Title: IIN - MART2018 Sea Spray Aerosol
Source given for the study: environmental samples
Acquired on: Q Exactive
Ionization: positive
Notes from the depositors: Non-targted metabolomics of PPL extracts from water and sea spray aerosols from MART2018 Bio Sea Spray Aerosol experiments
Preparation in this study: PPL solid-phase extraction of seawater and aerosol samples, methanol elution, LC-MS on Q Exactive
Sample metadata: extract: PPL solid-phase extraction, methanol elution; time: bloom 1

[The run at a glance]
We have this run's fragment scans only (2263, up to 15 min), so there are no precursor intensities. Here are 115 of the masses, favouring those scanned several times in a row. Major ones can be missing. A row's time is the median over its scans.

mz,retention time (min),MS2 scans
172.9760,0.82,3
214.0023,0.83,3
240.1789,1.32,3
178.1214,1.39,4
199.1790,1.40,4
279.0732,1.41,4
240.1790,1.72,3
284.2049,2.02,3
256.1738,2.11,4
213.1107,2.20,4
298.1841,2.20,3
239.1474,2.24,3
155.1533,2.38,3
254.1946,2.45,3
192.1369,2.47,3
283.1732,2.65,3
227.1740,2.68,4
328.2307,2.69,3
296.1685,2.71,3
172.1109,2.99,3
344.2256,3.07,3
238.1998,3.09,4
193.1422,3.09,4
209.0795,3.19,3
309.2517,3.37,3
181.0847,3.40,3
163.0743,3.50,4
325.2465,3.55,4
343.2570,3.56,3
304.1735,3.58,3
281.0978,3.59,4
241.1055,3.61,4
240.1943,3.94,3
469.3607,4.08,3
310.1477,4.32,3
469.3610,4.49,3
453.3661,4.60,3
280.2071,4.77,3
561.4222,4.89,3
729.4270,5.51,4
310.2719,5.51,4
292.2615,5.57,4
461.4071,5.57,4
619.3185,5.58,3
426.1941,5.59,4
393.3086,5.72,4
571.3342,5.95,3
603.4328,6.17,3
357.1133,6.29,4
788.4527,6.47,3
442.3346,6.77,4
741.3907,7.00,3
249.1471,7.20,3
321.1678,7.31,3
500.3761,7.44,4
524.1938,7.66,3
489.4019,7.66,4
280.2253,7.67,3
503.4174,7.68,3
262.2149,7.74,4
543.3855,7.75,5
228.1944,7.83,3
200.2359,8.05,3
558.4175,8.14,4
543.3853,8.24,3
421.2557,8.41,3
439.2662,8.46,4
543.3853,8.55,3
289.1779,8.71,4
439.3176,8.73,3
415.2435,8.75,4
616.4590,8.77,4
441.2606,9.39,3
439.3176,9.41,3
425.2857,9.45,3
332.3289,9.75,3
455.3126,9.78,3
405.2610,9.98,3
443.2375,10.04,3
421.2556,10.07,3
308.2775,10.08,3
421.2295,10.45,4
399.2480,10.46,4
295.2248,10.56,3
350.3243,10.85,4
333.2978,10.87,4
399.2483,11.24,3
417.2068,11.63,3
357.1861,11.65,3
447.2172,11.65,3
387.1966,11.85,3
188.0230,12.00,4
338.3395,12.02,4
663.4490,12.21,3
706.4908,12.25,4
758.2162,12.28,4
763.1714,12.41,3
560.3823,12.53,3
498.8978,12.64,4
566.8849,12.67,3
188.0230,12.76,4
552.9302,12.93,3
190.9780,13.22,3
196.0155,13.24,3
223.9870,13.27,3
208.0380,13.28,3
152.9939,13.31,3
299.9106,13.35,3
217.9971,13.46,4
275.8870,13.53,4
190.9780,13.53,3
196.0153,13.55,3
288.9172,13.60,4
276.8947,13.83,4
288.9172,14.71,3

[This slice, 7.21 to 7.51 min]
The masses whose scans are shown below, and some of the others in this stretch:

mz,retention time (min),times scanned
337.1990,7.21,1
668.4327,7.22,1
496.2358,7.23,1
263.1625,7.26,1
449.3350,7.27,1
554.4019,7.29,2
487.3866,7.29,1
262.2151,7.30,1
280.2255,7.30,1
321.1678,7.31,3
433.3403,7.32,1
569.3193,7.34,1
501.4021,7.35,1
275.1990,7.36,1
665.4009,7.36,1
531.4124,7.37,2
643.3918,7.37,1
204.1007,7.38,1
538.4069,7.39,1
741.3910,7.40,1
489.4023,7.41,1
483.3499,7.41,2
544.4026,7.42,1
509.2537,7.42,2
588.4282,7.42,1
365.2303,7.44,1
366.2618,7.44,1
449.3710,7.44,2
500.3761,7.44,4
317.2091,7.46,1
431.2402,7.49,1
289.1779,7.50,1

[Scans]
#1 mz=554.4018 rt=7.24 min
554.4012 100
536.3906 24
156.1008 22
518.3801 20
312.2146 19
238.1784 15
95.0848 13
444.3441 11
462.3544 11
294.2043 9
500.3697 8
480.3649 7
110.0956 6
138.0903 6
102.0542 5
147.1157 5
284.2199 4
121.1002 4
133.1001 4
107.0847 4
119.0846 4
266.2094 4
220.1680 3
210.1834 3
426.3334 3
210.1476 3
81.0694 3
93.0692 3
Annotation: Composition C31H56NO7+; not identified further. Confidence 0.91.
Peak formulas, by exact mass:
81.0694 C6H9+
93.0692 C7H9+
95.0848 C7H11+
102.0542 C4H8NO2+
107.0847 C8H11+
110.0956 C7H12N+
119.0846 C9H11+
121.1002 C9H13+
133.1001 C10H13+
138.0903 C8H12NO+
147.1157 C11H15+
156.1008 C8H14NO2+
210.1476 C12H20NO2+
210.1834 C13H24NO+
220.1680 C14H22NO+
238.1784 C14H24NO2+
266.2094 C16H28NO2+
284.2199 C16H30NO3+
294.2043 C17H28NO3+
312.2146 C17H30NO4+
426.3334 C28H44NO2+
444.3441 C28H46NO3+
462.3544 C28H48NO4+ (C3H8O3 lost)
480.3649 C28H50NO5+ (C3H6O2 lost)
500.3697 C31H50NO4+ (3 H2O lost)
518.3801 C31H52NO5+ (2 H2O lost)
536.3906 C31H54NO6+ (H2O lost)
554.4012 C31H56NO7+ precursor

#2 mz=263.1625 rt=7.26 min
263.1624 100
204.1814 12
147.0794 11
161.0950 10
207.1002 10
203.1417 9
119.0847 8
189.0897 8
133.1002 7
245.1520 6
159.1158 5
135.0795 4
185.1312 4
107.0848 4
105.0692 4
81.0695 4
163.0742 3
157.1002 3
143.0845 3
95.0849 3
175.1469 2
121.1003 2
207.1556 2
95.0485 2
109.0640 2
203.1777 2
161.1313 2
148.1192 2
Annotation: Composition C16H23O3+; not identified further. Confidence 1.00.
Peak formulas, by exact mass:
81.0695 C6H9+
95.0485 C6H7O+
95.0849 C7H11+
105.0692 C8H9+
107.0848 C8H11+
109.0640 C7H9O+
119.0847 C9H11+
121.1003 C9H13+
133.1002 C10H13+
135.0795 C9H11O+
143.0845 C11H11+
147.0794 C10H11O+
157.1002 C12H13+
159.1158 C12H15+
161.0950 C11H13O+
161.1313 C12H17+
163.0742 C10H11O2+
175.1469 C13H19+ (C3H4O3 lost)
185.1312 C14H17+ (C2H6O3 lost)
189.0897 C12H13O2+ (C4H10O lost)
203.1417 C14H19O+ (C2H4O2 lost)
207.1002 C12H15O3+ (C4H8 lost)
245.1520 C16H21O2+ (H2O lost)
263.1624 C16H23O3+ precursor

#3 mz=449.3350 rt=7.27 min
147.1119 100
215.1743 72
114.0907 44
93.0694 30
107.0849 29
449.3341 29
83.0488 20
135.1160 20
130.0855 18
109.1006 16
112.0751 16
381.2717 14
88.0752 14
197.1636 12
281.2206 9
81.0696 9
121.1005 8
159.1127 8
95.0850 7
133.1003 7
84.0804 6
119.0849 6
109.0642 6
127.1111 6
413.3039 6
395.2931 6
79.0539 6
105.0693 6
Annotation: Ion C26H45N2O4+, likely [M+H]+ of C26H44N2O4; structure open. Confidence 0.77.
Peak formulas, by exact mass:
79.0539 C6H7+
81.0696 C6H9+
83.0488 C5H7O+
84.0804 C5H10N+
88.0752 C4H10NO+
93.0694 C7H9+
95.0850 C7H11+
105.0693 C8H9+
107.0849 C8H11+
109.0642 C7H9O+
109.1006 C8H13+
112.0751 C6H10NO+
114.0907 C6H12NO+
119.0849 C9H11+
121.1005 C9H13+
127.1111 C8H15O+
130.0855 C6H12NO2+
133.1003 C10H13+
135.1160 C10H15+
147.1119 C6H15N2O2+
159.1127 C7H15N2O2+
197.1636 C11H21N2O+
215.1743 C11H23N2O2+
281.2206 C16H29N2O2+
381.2717 C21H37N2O4+ (C5H8 lost)
449.3341 C26H45N2O4+ precursor

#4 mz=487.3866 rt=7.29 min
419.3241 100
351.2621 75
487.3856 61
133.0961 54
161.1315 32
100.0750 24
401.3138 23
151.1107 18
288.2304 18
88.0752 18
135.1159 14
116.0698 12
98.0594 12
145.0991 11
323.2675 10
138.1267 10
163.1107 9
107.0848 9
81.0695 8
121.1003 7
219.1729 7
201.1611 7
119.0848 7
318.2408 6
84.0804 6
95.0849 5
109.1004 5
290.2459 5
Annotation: Tentative composition C30H51N2O3+. Confidence 0.79.
Peak formulas, by exact mass:
81.0695 C6H9+
84.0804 C5H10N+
88.0752 C4H10NO+
95.0849 C7H11+
98.0594 C5H8NO+
100.0750 C5H10NO+
107.0848 C8H11+
109.1004 C8H13+
116.0698 C5H10NO2+
119.0848 C9H11+
121.1003 C9H13+
133.0961 C5H13N2O2+
135.1159 C10H15+
138.1267 C9H16N+
151.1107 C10H15O+
161.1315 C12H17+
163.1107 C11H15O+
219.1729 C15H23O+
288.2304 C19H30NO+
290.2459 C19H32NO+
318.2408 C20H32NO2+
323.2675 C19H35N2O2+
351.2621 C20H35N2O3+
401.3138 C25H41N2O2+ (C5H10O lost)
419.3241 C25H43N2O3+ (C5H8 lost)
487.3856 C30H51N2O3+ precursor

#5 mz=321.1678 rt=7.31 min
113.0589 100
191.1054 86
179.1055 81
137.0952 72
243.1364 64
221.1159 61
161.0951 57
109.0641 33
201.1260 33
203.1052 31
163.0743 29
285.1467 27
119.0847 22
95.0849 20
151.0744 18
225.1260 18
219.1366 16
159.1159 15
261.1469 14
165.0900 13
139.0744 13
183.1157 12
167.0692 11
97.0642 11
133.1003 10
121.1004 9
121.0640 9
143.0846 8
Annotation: Ion C18H25O5+, likely [M+H]+ of C18H24O5; structure open. Confidence 0.83.
Peak formulas, by exact mass:
95.0849 C7H11+
97.0642 C6H9O+
109.0641 C7H9O+
113.0589 C6H9O2+
119.0847 C9H11+
121.0640 C8H9O+
121.1004 C9H13+
133.1003 C10H13+
137.0952 C9H13O+
139.0744 C8H11O2+
143.0846 C11H11+
151.0744 C9H11O2+
159.1159 C12H15+
161.0951 C11H13O+
163.0743 C10H11O2+
165.0900 C10H13O2+
167.0692 C9H11O3+
179.1055 C11H15O2+
183.1157 C14H15+
191.1054 C12H15O2+
201.1260 C14H17O+
203.1052 C13H15O2+
219.1366 C14H19O2+
221.1159 C13H17O3+
225.1260 C16H17O+
243.1364 C16H19O2+ (C2H6O3 lost)
261.1469 C16H21O3+ (C2H4O2 lost)
285.1467 C18H21O3+ (2 H2O lost)

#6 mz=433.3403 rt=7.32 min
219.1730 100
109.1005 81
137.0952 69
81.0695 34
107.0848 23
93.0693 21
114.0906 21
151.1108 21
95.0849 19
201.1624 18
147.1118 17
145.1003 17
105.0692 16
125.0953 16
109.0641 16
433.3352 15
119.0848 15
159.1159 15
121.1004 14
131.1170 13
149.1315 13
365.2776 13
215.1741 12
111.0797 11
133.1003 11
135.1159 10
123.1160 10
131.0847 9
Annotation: Neutral losses: C5H8 to 365.2776. By mass alone: 159.1159 C12H15+, 151.1108 C10H15O+, 149.1315 C11H17+, 147.1118 C6H15N2O2+, 145.1003 C11H13+, 137.0952 C9H13O+, 135.1159 C10H15+, 133.1003 C10H13+, 131.1170 C6H15N2O+, 131.0847 C10H11+, 125.0953 C8H13O+, 123.1160 C9H15+, 121.1004 C9H13+, 119.0848 C9H11+, 114.0906 C6H12NO+, 111.0797 C7H11O+, 109.1005 C8H13+, 109.0641 C7H9O+, 107.0848 C8H11+, 105.0692 C8H9+, 95.0849 C7H11+, 93.0693 C7H9+, 81.0695 C6H9+. Formula candidates: C26H45N2O3+, score 0.41. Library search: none.

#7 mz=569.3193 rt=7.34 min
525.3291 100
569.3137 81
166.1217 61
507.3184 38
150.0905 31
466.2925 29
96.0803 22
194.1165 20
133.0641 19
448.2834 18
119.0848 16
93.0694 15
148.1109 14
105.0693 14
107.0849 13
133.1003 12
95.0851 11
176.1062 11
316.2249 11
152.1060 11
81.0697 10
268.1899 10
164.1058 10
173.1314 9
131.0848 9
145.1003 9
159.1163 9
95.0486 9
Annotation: Neutral losses: CO2 to 525.3291. By mass alone: 173.1314 C13H17+, 166.1217 C10H16NO+, 164.1058 C10H14NO+, 152.1060 C9H14NO+, 150.0905 C9H12NO+, 148.1109 C10H14N+, 145.1003 C11H13+, 133.1003 C10H13+, 131.0848 C10H11+, 119.0848 C9H11+, 107.0849 C8H11+, 105.0693 C8H9+, 96.0803 C6H10N+, 95.0851 C7H11+, 95.0486 C6H7O+, 93.0694 C7H9+, 81.0697 C6H9+. Formula candidates: C32H45N2O7+, score 0.12. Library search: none.

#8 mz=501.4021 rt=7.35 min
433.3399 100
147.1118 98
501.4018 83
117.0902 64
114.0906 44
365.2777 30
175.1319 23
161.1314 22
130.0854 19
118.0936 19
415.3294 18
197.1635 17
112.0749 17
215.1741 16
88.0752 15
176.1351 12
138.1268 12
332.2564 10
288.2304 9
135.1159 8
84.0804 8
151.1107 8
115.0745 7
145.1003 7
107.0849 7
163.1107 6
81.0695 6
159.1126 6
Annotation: Tentative composition C31H53N2O3+. Confidence 0.78.
Peak formulas, by exact mass:
81.0695 C6H9+
84.0804 C5H10N+
88.0752 C4H10NO+
107.0849 C8H11+
112.0749 C6H10NO+
114.0906 C6H12NO+
115.0745 C6H11O2+
117.0902 C6H13O2+
130.0854 C6H12NO2+
135.1159 C10H15+
138.1268 C9H16N+
145.1003 C11H13+
147.1118 C6H15N2O2+
151.1107 C10H15O+
159.1126 C7H15N2O2+
161.1314 C12H17+
163.1107 C11H15O+
175.1319 C9H19O3+
197.1635 C11H21N2O+
215.1741 C11H23N2O2+
288.2304 C19H30NO+
332.2564 C21H34NO2+
365.2777 C21H37N2O3+
415.3294 C26H43N2O2+ (C5H10O lost)
433.3399 C26H45N2O3+ (C5H8 lost)
501.4018 C31H53N2O3+ precursor

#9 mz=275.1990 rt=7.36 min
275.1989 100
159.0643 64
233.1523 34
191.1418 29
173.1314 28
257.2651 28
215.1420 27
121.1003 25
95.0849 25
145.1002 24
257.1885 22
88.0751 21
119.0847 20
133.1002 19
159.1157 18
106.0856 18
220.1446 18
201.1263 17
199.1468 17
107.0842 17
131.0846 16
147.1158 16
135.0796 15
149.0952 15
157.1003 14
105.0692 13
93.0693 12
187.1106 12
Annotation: Composition C18H27O2+; not identified further. Confidence 1.00.
Peak formulas, by exact mass:
93.0693 C7H9+
95.0849 C7H11+
105.0692 C8H9+
107.0842 C8H11+
119.0847 C9H11+
121.1003 C9H13+
131.0846 C10H11+
133.1002 C10H13+
135.0796 C9H11O+
145.1002 C11H13+
147.1158 C11H15+
149.0952 C10H13O+
157.1003 C12H13+
159.1157 C12H15+
173.1314 C13H17+
187.1106 C13H15O+ (C5H12O lost)
191.1418 C13H19O+ (C5H8O lost)
199.1468 C15H19+ (C3H8O2 lost)
201.1263 C14H17O+ (C4H10O lost)
215.1420 C15H19O+ (C3H8O lost)
220.1446 C14H20O2+•
233.1523 C15H21O2+ (C3H6 lost)
257.1885 C18H25O+ (H2O lost)
275.1989 C18H27O2+ precursor

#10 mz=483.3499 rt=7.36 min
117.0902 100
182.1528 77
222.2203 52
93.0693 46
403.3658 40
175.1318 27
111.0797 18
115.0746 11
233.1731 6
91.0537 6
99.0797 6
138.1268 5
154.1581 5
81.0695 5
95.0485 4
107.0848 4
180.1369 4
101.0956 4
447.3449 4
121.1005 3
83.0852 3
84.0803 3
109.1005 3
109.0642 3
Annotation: [M+H]+ of C24H50O9; probably PPG (8), CC(O)COC(C)COC(C)COC(C)COC(C)COC(C)COC(C)COC(C)CO or a near isomer. Confidence 0.87. Likely class: Organooxygen compounds.
Peak formulas, by exact mass:
81.0695 C6H9+
91.0537 C7H7+
93.0693 C7H9+
95.0485 C6H7O+
99.0797 C6H11O+
107.0848 C8H11+
111.0797 C7H11O+
115.0746 C6H11O2+
117.0902 C6H13O2+
175.1318 C9H19O3+
233.1731 C12H25O4+
Chance of each structure for C24H50O9 [M+H]+:
PPG (8), CC(O)COC(C)COC(C)COC(C)COC(C)COC(C)COC(C)COC(C)CO 0.31
other 0.69

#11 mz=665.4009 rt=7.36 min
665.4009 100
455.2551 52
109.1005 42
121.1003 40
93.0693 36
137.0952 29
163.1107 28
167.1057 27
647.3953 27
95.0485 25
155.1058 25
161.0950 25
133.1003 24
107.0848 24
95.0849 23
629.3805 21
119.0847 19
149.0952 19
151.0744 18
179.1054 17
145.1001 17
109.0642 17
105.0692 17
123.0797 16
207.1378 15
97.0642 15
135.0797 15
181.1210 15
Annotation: Tentative composition C40H57O8+. Confidence 0.79.
Peak formulas, by exact mass:
93.0693 C7H9+
95.0485 C6H7O+
95.0849 C7H11+
97.0642 C6H9O+
105.0692 C8H9+
107.0848 C8H11+
109.0642 C7H9O+
109.1005 C8H13+
119.0847 C9H11+
121.1003 C9H13+
123.0797 C8H11O+
133.1003 C10H13+
135.0797 C9H11O+
137.0952 C9H13O+
145.1001 C11H13+
149.0952 C10H13O+
151.0744 C9H11O2+
155.1058 C9H15O2+
161.0950 C11H13O+
163.1107 C11H15O+
167.1057 C10H15O2+
179.1054 C11H15O2+
181.1210 C11H17O2+
629.3805 C40H53O6+ (2 H2O lost)
665.4009 C40H57O8+ precursor

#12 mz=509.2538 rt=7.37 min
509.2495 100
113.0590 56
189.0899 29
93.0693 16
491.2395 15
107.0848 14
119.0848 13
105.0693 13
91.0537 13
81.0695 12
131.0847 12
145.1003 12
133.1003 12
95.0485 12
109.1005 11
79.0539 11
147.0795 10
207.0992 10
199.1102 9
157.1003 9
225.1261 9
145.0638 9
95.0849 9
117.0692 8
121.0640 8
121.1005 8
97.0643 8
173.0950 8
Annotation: By mass alone: 157.1003 C12H13+, 145.1003 C11H13+, 133.1003 C10H13+, 131.0847 C10H11+, 121.1005 C9H13+, 121.0640 C8H9O+, 119.0848 C9H11+, 117.0692 C9H9+, 113.0590 C6H9O2+, 109.1005 C8H13+, 107.0848 C8H11+, 105.0693 C8H9+, 97.0643 C6H9O+, 95.0849 C7H11+, 95.0485 C6H7O+, 93.0693 C7H9+, 91.0537 C7H7+, 81.0695 C6H9+, 79.0539 C6H7+. Often a marker: 91.0537 (benzyl or tropylium); isomers are possible. Formula candidates: C27H41O7S+, score 0.14. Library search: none.

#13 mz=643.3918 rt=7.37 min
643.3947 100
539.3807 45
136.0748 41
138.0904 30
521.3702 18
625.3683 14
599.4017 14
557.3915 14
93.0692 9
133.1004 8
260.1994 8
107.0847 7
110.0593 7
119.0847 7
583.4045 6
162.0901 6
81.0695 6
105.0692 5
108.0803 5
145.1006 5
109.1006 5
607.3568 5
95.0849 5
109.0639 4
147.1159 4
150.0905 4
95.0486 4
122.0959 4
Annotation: Neutral losses: CO2 to 599.4017, C3H2O3 to 557.3915. By mass alone: 150.0905 C9H12NO+, 147.1159 C11H15+, 145.1006 C11H13+, 138.0904 C8H12NO+, 136.0748 C8H10NO+, 133.1004 C10H13+, 122.0959 C8H12N+, 119.0847 C9H11+, 110.0593 C6H8NO+, 109.1006 C8H13+, 109.0639 C7H9O+, 108.0803 C7H10N+, 107.0847 C8H11+, 105.0692 C8H9+, 95.0849 C7H11+, 95.0486 C6H7O+, 93.0692 C7H9+, 81.0695 C6H9+. Often a marker: 136.0748 (tyrosine immonium); isomers are possible. Formula candidates: C36H55N2O8+, score 0.19. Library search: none.

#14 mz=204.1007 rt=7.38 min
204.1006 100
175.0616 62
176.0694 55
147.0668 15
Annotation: Ion C12H14NO2+, likely [M+H]+ of C12H13NO2; structure open. Confidence 0.99. Likely class: Coumarins and derivatives.
Peak formulas, by exact mass:
147.0668 C9H9NO+•
175.0616 C10H9NO2+•
176.0694 C10H10NO2+ (C2H4 lost)
204.1006 C12H14NO2+ precursor

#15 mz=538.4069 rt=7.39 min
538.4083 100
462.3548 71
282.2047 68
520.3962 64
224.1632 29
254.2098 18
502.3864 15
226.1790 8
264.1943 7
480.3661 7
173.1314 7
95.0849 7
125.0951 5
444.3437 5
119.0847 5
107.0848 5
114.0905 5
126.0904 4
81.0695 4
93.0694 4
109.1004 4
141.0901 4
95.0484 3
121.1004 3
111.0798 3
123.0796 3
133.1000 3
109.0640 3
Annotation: Composition C31H56NO6+; not identified further. Confidence 0.99.
Peak formulas, by exact mass:
81.0695 C6H9+
93.0694 C7H9+
95.0484 C6H7O+
95.0849 C7H11+
107.0848 C8H11+
109.1004 C8H13+
111.0798 C7H11O+
114.0905 C6H12NO+
119.0847 C9H11+
121.1004 C9H13+
123.0796 C8H11O+
125.0951 C8H13O+
126.0904 C7H12NO+
141.0901 C8H13O2+
173.1314 C13H17+
224.1632 C13H22NO2+
226.1790 C13H24NO2+
254.2098 C15H28NO2+
264.1943 C16H26NO2+
282.2047 C16H28NO3+
444.3437 C28H46NO3+
462.3548 C28H48NO4+ (C3H8O2 lost)
480.3661 C28H50NO5+ (C3H6O lost)
502.3864 C31H52NO4+ (2 H2O lost)
520.3962 C31H54NO5+ (H2O lost)
538.4083 C31H56NO6+ precursor

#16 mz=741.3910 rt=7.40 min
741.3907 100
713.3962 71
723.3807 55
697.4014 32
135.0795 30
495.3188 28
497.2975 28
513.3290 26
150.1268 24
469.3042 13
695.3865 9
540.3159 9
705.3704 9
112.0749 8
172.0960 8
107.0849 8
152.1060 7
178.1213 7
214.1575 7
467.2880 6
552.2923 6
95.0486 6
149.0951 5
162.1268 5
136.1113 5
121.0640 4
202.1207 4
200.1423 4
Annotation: Neutral losses: H2O to 723.3807, CO to 713.3962, CO2 to 697.4014, CH2O2 to 695.3865. Formula candidates: C40H57N2O11+, score 0.74. The first would be C40H56N2O11 as [M+H]+. Under C40H57N2O11+: peaks explained: 723.3807 C40H55N2O10+, 713.3962 C39H57N2O10+, 705.3704 C40H53N2O9+, 697.4014 C39H57N2O9+, 695.3865 C39H55N2O9+, 552.2923 C32H42NO7+, 513.3290 C30H45N2O5+, 497.2975 C29H41N2O5+, 495.3188 C30H43N2O4+, 469.3042 C28H41N2O4+, 467.2880 C28H39N2O4+, 214.1575 C15H20N+, 202.1207 C13H16NO+, 200.1423 C14H18N+, 178.1213 C11H16NO+, 172.0960 C8H14NO3+, 162.1268 C11H16N+, 152.1060 C9H14NO+, 150.1268 C10H16N+, 149.0951 C10H13O+, 136.1113 C9H14N+, 135.0795 C9H11O+, 121.0640 C8H9O+, 112.0749 C6H10NO+, 107.0849 C8H11+, 95.0486 C6H7O+. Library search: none.

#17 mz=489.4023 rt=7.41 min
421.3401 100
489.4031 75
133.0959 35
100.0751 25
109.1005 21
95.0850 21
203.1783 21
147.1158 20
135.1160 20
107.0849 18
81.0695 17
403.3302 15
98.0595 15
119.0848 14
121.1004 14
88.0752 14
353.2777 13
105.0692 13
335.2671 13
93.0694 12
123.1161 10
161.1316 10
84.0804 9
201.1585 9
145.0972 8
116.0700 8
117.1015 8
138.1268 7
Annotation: Tentative composition C30H53N2O3+. Confidence 0.64.
Peak formulas, by exact mass:
81.0695 C6H9+
84.0804 C5H10N+
88.0752 C4H10NO+
93.0694 C7H9+
95.0850 C7H11+
98.0595 C5H8NO+
100.0751 C5H10NO+
105.0692 C8H9+
107.0849 C8H11+
109.1005 C8H13+
116.0700 C5H10NO2+
117.1015 C5H13N2O+
119.0848 C9H11+
121.1004 C9H13+
123.1161 C9H15+
133.0959 C5H13N2O2+
135.1160 C10H15+
138.1268 C9H16N+
145.0972 C6H13N2O2+
147.1158 C11H15+
161.1316 C12H17+
201.1585 C10H21N2O2+
203.1783 C15H23+
335.2671 C20H35N2O2+
353.2777 C20H37N2O3+
403.3302 C25H43N2O2+ (C5H10O lost)
421.3401 C25H45N2O3+ (C5H8 lost)
489.4031 C30H53N2O3+ precursor

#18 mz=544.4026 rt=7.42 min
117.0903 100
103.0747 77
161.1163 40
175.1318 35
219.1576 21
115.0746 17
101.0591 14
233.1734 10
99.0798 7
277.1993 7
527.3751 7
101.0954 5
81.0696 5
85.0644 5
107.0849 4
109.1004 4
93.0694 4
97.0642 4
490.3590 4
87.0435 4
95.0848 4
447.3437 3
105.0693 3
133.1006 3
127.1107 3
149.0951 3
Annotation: Ion C26H58NO10+, likely [M+NH4]+ of C26H54O10; structure open. Confidence 0.98.
Peak formulas, by exact mass:
81.0696 C6H9+
85.0644 C5H9O+
99.0798 C6H11O+
101.0591 C5H9O2+
101.0954 C6H13O+
103.0747 C5H11O2+
107.0849 C8H11+
109.1004 C8H13+
115.0746 C6H11O2+
117.0903 C6H13O2+
161.1163 C8H17O3+
175.1318 C9H19O3+
219.1576 C11H23O4+
233.1734 C12H25O4+
277.1993 C14H29O5+
527.3751 C26H55O10+ (NH3 lost)
Chance of each structure for C26H54O10 [M+NH4]+:
CC(O)COC(C)COC(C)COC(C)COC(C)COC(C)COC(C)COC(C)COCCO (in silico) 0.15
CCOCC(O)COC(C)COC(C)COC(C)COC(C)COC(C)COC(C)COC(C)CO 0.05
CC(CO)OCC(C)OCC(C)OCC(C)OCC(C)OCC(C)OCC(C)OCC(C)OCCO (in silico) 0.05
other 0.75

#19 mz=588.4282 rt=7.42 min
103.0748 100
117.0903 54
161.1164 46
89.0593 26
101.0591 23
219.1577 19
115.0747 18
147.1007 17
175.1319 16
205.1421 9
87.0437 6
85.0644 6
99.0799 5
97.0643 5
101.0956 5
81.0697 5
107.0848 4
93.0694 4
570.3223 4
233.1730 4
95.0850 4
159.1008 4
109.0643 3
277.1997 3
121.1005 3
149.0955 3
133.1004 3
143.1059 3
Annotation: Ion C28H62NO11+, likely [M+NH4]+ of C28H58O11; structure open. Confidence 0.94. Likely class: Organooxygen compounds.
Peak formulas, by exact mass:
81.0697 C6H9+
85.0644 C5H9O+
87.0437 C4H7O2+
89.0593 C4H9O2+
97.0643 C6H9O+
99.0799 C6H11O+
101.0591 C5H9O2+
101.0956 C6H13O+
103.0748 C5H11O2+
107.0848 C8H11+
115.0747 C6H11O2+
117.0903 C6H13O2+
147.1007 C7H15O3+
161.1164 C8H17O3+
175.1319 C9H19O3+
205.1421 C10H21O4+
219.1577 C11H23O4+

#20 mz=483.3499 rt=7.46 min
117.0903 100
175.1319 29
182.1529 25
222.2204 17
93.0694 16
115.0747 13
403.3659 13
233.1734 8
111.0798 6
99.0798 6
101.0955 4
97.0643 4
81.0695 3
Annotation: [M+H]+ of C24H50O9; probably PPG (8), CC(O)COC(C)COC(C)COC(C)COC(C)COC(C)COC(C)COC(C)CO or a near isomer. Confidence 0.87. Likely class: Organooxygen compounds.
Peak formulas, by exact mass:
93.0694 C7H9+
99.0798 C6H11O+
101.0955 C6H13O+
111.0798 C7H11O+
115.0747 C6H11O2+
117.0903 C6H13O2+
175.1319 C9H19O3+
233.1734 C12H25O4+
Chance of each structure for C24H50O9 [M+H]+:
PPG (8), CC(O)COC(C)COC(C)COC(C)COC(C)COC(C)COC(C)COC(C)CO 0.31
other 0.69

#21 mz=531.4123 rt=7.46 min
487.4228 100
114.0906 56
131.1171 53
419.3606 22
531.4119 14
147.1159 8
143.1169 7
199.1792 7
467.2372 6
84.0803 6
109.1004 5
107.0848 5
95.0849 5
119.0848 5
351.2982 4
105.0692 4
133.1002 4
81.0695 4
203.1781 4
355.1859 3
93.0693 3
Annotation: Ion C32H55N2O4+, likely [M+H]+ of C32H54N2O4; structure open. Confidence 0.83.
Peak formulas, by exact mass:
81.0695 C6H9+
84.0803 C5H10N+
95.0849 C7H11+
105.0692 C8H9+
107.0848 C8H11+
109.1004 C8H13+
114.0906 C6H12NO+
119.0848 C9H11+
131.1171 C6H15N2O+
133.1002 C10H13+
143.1169 C7H15N2O+
147.1159 C11H15+
199.1792 C11H23N2O+
351.2982 C21H39N2O2+
419.3606 C26H47N2O2+
487.4228 C31H55N2O2+ (CO2 lost)
531.4119 C32H55N2O4+ precursor

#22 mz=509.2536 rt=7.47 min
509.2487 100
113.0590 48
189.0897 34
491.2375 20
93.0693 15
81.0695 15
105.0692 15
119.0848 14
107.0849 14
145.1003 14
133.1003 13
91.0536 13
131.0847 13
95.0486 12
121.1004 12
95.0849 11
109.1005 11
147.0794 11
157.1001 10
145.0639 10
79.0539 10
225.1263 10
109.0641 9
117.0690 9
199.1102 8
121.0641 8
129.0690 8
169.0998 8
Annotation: By mass alone: 169.0998 C13H13+, 157.1001 C12H13+, 145.1003 C11H13+, 133.1003 C10H13+, 131.0847 C10H11+, 129.0690 C10H9+, 121.1004 C9H13+, 121.0641 C8H9O+, 119.0848 C9H11+, 117.0690 C9H9+, 113.0590 C6H9O2+, 109.1005 C8H13+, 109.0641 C7H9O+, 107.0849 C8H11+, 105.0692 C8H9+, 95.0849 C7H11+, 95.0486 C6H7O+, 93.0693 C7H9+, 91.0536 C7H7+, 81.0695 C6H9+, 79.0539 C6H7+. Often a marker: 91.0536 (benzyl or tropylium); isomers are possible. No formula scored well. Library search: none.

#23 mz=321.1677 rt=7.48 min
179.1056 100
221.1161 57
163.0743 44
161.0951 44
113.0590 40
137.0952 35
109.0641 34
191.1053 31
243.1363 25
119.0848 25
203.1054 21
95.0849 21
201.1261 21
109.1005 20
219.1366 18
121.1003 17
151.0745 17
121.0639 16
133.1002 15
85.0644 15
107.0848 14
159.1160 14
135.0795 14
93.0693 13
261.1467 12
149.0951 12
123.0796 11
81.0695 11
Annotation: Ion C18H25O5+, likely [M+H]+ of C18H24O5; structure open. Confidence 0.83.
Peak formulas, by exact mass:
81.0695 C6H9+
85.0644 C5H9O+
93.0693 C7H9+
95.0849 C7H11+
107.0848 C8H11+
109.0641 C7H9O+
109.1005 C8H13+
113.0590 C6H9O2+
119.0848 C9H11+
121.0639 C8H9O+
121.1003 C9H13+
123.0796 C8H11O+
133.1002 C10H13+
135.0795 C9H11O+
137.0952 C9H13O+
149.0951 C10H13O+
151.0745 C9H11O2+
159.1160 C12H15+
161.0951 C11H13O+
163.0743 C10H11O2+
179.1056 C11H15O2+
191.1053 C12H15O2+
201.1261 C14H17O+
203.1054 C13H15O2+
219.1366 C14H19O2+
221.1161 C13H17O3+
243.1363 C16H19O2+ (C2H6O3 lost)
261.1467 C16H21O3+ (C2H4O2 lost)

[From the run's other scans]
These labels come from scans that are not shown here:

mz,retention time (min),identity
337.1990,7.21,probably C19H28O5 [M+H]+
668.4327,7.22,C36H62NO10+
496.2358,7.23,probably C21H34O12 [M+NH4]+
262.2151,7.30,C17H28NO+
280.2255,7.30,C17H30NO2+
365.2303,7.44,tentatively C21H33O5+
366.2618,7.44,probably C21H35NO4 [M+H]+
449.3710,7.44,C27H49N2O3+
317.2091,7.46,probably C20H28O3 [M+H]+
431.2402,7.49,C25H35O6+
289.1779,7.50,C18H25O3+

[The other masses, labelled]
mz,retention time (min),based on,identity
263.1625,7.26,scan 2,C16H23O3+
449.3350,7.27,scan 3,probably C26H44N2O4 [M+H]+
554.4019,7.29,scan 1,C31H56NO7+
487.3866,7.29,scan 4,tentatively C30H51N2O3+
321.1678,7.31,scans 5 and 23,probably C18H24O5 [M+H]+
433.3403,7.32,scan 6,unknown
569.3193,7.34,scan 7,unknown
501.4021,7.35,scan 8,tentatively C31H53N2O3+
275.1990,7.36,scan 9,C18H27O2+
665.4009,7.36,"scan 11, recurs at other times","tentatively C40H57O8+ (perhaps background, or a peak's tail)"
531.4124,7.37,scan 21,probably C32H54N2O4 [M+H]+
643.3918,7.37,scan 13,unknown
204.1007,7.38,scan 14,probably C12H13NO2 [M+H]+
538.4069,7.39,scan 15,C31H56NO6+
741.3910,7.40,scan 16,unknown
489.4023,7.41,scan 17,tentatively C30H53N2O3+
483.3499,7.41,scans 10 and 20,"likely PPG (8) or an isomer, C24H50O9 [M+H]+, usually a lab contaminant"
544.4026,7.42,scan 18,probably C26H54O10 [M+NH4]+
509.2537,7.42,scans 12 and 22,unknown
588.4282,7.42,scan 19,probably C28H58O11 [M+NH4]+
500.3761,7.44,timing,"probably [M+NH4]+ of the molecule that gives 483.3499 (likely PPG (8) or an isomer), usually a lab contaminant"

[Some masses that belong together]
- At 7.41 min, 2 masses probably come from one molecule, likely PPG (8) or an isomer (C24H50O9), usually a lab contaminant: 483.3499 [M+H]+ and 500.3761 [M+NH4]+.